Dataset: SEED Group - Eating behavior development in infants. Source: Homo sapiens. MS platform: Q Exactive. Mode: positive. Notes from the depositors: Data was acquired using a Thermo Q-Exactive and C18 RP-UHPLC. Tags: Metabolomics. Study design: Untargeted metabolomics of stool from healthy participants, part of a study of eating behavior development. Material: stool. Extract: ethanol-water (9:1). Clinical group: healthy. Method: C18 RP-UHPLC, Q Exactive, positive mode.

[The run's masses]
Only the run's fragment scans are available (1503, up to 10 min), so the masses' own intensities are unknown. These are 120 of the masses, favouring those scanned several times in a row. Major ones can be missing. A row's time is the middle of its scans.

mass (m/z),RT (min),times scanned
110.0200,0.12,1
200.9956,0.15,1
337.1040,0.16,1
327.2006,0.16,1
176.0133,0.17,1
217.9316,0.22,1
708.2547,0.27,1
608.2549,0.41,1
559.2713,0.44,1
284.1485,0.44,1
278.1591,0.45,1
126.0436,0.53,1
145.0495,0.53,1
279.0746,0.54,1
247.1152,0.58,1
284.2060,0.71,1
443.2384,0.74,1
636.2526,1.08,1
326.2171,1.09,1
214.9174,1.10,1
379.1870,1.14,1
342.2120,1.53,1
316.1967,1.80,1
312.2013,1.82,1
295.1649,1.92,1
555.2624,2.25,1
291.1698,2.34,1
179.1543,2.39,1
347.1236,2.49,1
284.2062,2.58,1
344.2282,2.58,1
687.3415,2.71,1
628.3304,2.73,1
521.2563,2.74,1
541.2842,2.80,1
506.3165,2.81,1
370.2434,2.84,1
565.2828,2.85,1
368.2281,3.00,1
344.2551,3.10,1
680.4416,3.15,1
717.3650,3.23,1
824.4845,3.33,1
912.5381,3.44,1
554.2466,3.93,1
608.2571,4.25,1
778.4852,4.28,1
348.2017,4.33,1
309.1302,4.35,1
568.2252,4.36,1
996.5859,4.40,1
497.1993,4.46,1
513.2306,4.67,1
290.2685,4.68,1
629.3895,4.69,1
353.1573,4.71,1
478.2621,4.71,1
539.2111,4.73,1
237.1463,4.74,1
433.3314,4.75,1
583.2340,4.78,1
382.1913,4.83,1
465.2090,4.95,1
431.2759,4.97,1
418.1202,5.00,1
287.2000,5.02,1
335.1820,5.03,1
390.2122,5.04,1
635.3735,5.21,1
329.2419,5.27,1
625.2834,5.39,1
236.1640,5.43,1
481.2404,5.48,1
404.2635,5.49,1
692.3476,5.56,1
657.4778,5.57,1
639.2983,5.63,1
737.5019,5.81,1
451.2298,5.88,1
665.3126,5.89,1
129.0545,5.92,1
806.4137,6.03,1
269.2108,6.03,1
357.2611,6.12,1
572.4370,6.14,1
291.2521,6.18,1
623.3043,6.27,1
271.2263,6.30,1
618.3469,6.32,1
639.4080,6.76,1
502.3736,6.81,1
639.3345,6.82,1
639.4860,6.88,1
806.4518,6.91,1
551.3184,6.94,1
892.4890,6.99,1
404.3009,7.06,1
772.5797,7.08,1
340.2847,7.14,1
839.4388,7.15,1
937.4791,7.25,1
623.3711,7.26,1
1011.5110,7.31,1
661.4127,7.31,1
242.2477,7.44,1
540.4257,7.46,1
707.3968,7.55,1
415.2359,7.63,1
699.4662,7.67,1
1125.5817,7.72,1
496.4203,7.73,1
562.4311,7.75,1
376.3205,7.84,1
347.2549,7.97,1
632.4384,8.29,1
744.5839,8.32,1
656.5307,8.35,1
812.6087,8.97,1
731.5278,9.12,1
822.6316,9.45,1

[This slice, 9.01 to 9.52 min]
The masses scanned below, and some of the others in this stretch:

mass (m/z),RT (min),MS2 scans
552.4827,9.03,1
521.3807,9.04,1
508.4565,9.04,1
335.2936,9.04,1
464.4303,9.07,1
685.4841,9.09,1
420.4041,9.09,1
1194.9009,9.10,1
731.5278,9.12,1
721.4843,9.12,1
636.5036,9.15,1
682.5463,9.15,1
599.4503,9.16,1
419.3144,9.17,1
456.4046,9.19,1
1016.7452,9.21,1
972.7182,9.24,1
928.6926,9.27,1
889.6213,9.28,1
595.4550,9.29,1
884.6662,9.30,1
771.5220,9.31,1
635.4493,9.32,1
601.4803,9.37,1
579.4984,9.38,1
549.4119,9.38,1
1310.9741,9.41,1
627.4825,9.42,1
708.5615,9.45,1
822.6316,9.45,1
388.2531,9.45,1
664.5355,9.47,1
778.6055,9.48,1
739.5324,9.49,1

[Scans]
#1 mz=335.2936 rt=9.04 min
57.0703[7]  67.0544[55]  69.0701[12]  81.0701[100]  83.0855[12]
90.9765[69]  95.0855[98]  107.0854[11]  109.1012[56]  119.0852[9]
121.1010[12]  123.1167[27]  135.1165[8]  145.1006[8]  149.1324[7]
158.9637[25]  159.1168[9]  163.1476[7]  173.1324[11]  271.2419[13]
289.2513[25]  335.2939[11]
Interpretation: The ion is C22H39O2+. Estimated probability 1.00.

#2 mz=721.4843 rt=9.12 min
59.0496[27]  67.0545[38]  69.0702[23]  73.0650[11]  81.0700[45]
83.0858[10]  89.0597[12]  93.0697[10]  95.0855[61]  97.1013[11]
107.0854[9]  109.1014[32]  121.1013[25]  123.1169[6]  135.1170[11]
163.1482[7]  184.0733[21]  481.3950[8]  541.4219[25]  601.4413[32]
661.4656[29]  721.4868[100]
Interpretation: Neutral losses: C2H4O2 to 661.4656, C6H12O6 to 541.4219. Low-mass fragments fit 109.1014 C8H13+, 95.0855 C7H11+, 81.0700 C6H9+, 67.0545 C5H7+, 59.0496 C3H7O+.

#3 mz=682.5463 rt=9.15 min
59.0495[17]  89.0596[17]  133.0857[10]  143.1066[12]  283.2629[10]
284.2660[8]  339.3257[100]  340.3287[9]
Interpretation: Ion C36H76NO10+, likely [M+NH4]+ of C36H72O10; structure open. Estimated probability 0.93.
Ranked candidates for C36H72O10 [M+NH4]+:
  20% CCCCCCCCCCCCCCCCCCCC(=O)OCCOCCOCCOCCOCCOCCOCCOCCO (in silico)
  4% CCCCCCCCC=CCCCCCCCCOCCOCCOCCOCCOCCOCCOCCOCCOCCO
  76% other

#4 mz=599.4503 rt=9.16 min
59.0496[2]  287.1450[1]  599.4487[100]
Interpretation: Best ion formula, uncertain: C32H64NaO8+. Estimated probability 0.84.

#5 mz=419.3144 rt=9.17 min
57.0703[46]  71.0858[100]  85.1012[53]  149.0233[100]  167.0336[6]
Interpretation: Low-mass fragments fit 85.1012 C6H13+, 71.0858 C5H11+, 57.0703 C4H9+. Ranked ion formulas (unconfirmed): C26H43O4+, score 0.88. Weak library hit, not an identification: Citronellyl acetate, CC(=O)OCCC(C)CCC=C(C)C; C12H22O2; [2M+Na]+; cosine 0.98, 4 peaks.

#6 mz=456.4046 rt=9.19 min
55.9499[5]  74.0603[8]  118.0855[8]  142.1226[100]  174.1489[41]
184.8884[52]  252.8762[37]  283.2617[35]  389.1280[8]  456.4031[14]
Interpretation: Best ion formula, uncertain: C27H54NO4+. Estimated probability 0.62.

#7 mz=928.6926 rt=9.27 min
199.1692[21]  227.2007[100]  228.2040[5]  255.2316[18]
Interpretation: Tentatively CCCCCCCCCCCC(=O)OCCOCCOCCOCCOCCOCCOCCOCCOCCOCCOCCOCCOC(=O)CCCCCCCCCCC or a related isomer (C48H94O15, [M+NH4]+). Estimated probability 0.54.

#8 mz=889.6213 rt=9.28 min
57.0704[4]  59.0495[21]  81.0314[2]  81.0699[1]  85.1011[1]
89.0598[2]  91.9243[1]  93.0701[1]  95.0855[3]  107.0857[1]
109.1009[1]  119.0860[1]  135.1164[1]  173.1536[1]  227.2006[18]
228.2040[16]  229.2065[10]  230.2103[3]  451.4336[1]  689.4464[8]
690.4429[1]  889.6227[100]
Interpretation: Tentatively CCCCCCCCCCCC(=O)OCCOCCOCCOCCOCCOCCOCCOCCOCCOCCOCCOC(=O)CCCCCCCCCCC or a related isomer (C46H90O14, [M+Na]+). Estimated probability 0.54.

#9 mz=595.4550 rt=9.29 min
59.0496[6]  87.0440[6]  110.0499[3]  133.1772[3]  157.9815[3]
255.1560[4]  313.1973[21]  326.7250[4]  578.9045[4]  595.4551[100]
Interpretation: Low-mass fragments fit 87.0440 C4H7O2+, 59.0496 C3H7O+. Ranked ion formulas (unconfirmed): C33H64NaO7+, score 0.18.

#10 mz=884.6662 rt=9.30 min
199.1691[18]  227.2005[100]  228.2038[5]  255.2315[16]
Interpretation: Elutes with scan 8, and the two masses fit one molecule, C46H90O14, as [M+Na]+ there and [M+NH4]+ here. That would make the ion C46H94NO14+.

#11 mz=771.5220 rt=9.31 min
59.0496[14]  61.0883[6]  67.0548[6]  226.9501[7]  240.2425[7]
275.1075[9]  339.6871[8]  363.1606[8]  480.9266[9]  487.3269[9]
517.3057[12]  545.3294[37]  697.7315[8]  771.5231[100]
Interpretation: Low-mass fragments fit 67.0548 C5H7+, 59.0496 C3H7O+.

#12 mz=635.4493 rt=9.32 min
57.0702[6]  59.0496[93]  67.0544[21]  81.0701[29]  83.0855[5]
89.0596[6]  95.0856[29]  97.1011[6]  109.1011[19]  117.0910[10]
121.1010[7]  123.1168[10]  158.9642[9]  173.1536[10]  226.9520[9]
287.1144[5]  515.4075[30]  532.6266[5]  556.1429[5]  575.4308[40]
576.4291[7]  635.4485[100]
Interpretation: Neutral losses: C2H4O2 to 575.4308. Ion C35H64NaO8+, likely [M+Na]+ of C35H64O8; structure open. Estimated probability 0.71.

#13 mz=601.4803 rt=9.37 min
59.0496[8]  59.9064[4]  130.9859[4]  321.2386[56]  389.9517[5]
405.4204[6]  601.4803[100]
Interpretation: Best ion formula, uncertain: C36H66NaO5+. Estimated probability 0.61.

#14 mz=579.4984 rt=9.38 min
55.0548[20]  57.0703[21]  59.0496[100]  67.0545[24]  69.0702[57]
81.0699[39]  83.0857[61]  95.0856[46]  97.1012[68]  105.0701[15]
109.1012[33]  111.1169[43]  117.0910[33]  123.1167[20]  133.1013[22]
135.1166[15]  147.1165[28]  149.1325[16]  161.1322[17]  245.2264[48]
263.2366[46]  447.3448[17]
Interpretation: Best ion formula, uncertain: C36H67O5+. Another ion of the same compound would help confirm this. Estimated probability 0.71.

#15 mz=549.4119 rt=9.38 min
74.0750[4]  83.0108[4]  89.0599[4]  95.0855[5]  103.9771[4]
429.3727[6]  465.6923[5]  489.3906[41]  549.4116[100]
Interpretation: Neutral losses: C2H4O2 to 489.3906. Best ion formula, uncertain: C31H58NaO6+. Estimated probability 0.80.
Ranked candidates for C31H58O6 [M+Na]+:
  9% 4,7-di(octanoyloxy)heptyl octanoate, CCCCCCCC(=O)OCCCC(CCCOC(=O)CCCCCCC)OC(=O)CCCCCCC
  4% CCCCCCCCCCCC(CC(OC(C)=O)C(CCCCCC)C(=O)OCC)OC1CCCCO1
  87% other

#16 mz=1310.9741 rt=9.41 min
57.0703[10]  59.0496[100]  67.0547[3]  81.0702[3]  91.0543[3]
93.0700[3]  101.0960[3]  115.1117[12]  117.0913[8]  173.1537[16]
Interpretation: Low-mass fragments fit 117.0913 C6H13O2+, 59.0496 C3H7O+, 57.0703 C4H9+.

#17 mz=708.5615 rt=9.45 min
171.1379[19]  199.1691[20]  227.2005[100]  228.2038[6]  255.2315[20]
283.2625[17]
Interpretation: Tentatively CCCCCCCCCCCC(=O)OCCOCCOCCOCCOCCOCCOCCOC(=O)CCCCCCCCCCC or a related isomer (C38H74O10, [M+NH4]+). Estimated probability 0.67.

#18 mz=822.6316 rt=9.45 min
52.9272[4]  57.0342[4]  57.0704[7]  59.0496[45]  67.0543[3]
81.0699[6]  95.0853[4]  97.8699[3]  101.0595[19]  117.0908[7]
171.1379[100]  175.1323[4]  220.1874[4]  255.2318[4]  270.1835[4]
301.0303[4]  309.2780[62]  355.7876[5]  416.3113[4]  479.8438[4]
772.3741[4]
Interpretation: Best ion formula, uncertain: C44H88NO12+. Estimated probability 0.66.

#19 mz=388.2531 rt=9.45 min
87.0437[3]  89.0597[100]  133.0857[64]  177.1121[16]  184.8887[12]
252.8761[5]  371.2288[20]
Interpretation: [M+NH4]+ of C16H34O9, probably Octaethylene glycol, OCCOCCOCCOCCOCCOCCOCCOCCO. Estimated probability 0.89.
Ranked candidates for C16H34O9 [M+NH4]+:
  89% Octaethylene glycol, OCCOCCOCCOCCOCCOCCOCCOCCO
  11% other

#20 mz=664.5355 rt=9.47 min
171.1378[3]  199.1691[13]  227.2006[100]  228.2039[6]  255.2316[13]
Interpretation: Tentatively CCCCCCCCCCCCCCCC(=O)OCCOCCOCCOCCOCCOCCOC(=O)CCCCCCC or a related isomer (C36H70O9, [M+NH4]+). Estimated probability 0.52.
Ranked candidates for C36H70O9 [M+NH4]+:
  29% CCCCCCCCCCCCCCCC(=O)OCCOCCOCCOCCOCCOCCOC(=O)CCCCCCC
  28% CCCCCCCCCCCC(=O)OCCOCCOCCOCCOCCOCCOC(=O)CCCCCCCCCCC
  4% CCCCCCCCCCCCCC(=O)OCCOCCOCCOCCOCCOCCOC(=O)CCCCCCCCC (in silico)
  39% other

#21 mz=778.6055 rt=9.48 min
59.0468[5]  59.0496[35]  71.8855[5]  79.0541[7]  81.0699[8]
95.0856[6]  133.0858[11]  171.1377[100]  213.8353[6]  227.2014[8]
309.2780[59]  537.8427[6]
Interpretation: Low-mass fragments fit 95.0856 C7H11+, 81.0699 C6H9+, 79.0541 C6H7+, 59.0496 C3H7O+.

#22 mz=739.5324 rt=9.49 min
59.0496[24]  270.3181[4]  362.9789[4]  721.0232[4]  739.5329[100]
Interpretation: Ion C40H76NaO10+, likely [M+Na]+ of C40H76O10; structure open. Another ion of the same compound would help confirm this. Estimated probability 0.72.

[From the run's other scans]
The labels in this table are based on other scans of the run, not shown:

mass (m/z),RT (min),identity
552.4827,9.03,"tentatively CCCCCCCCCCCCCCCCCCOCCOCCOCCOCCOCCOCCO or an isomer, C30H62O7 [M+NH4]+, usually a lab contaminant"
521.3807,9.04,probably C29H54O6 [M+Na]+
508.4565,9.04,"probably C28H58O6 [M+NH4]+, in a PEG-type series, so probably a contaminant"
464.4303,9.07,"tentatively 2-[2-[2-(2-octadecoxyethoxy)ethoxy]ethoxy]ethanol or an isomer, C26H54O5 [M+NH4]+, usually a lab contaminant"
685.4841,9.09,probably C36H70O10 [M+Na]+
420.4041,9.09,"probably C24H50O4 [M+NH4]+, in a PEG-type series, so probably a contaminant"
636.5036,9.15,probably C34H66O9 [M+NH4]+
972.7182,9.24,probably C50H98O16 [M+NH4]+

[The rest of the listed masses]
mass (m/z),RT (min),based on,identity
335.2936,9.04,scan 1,C22H39O2+
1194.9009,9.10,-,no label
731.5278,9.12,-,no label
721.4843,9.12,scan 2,no label
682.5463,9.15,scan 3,probably C36H72O10 [M+NH4]+
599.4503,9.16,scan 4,tentatively C32H64NaO8+
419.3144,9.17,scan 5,no label
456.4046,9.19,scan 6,tentatively C27H54NO4+
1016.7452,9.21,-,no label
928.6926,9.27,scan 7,"tentatively CCCCCCCCCCCC(=O)OCCOCCOCCOCCOCCOCCOCCOCCOCCOCCOCCOCCOC(=O)CCCCCCCCCCC or an isomer, C48H94O15 [M+NH4]+, usually a lab contaminant"
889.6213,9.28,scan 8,"tentatively CCCCCCCCCCCC(=O)OCCOCCOCCOCCOCCOCCOCCOCCOCCOCCOCCOC(=O)CCCCCCCCCCC or an isomer, C46H90O14 [M+Na]+, usually a lab contaminant"
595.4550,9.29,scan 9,no label
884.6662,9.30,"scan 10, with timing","probably [M+NH4]+ of the molecule that gives 889.6213 (C46H90O14), usually a lab contaminant"
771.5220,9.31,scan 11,no label
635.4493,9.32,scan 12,probably C35H64O8 [M+Na]+
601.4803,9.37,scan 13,tentatively C36H66NaO5+
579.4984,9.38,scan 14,tentatively C36H67O5+
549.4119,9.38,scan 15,tentatively C31H58NaO6+
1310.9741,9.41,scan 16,no label
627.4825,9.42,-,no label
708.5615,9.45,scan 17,"tentatively CCCCCCCCCCCC(=O)OCCOCCOCCOCCOCCOCCOCCOC(=O)CCCCCCCCCCC or an isomer, C38H74O10 [M+NH4]+, usually a lab contaminant"
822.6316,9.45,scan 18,tentatively C44H88NO12+
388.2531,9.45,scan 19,"likely Octaethylene glycol, C16H34O9 [M+NH4]+, usually a lab contaminant"
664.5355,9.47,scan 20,"tentatively CCCCCCCCCCCCCCCC(=O)OCCOCCOCCOCCOCCOCCOC(=O)CCCCCCC or an isomer, C36H70O9 [M+NH4]+, usually a lab contaminant"
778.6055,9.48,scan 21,no label
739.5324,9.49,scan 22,probably C40H76O10 [M+Na]+

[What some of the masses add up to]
- At 9.28 min, 2 masses probably come from one molecule, tentatively CCCCCCCCCCCC(=O)OCCOCCOCCOCCOCCOCCOCCOCCOCCOCCOCCOC(=O)CCCCCCCCCCC or an isomer (C46H90O14), usually a lab contaminant: 889.6213 [M+Na]+ and 884.6662 [M+NH4]+.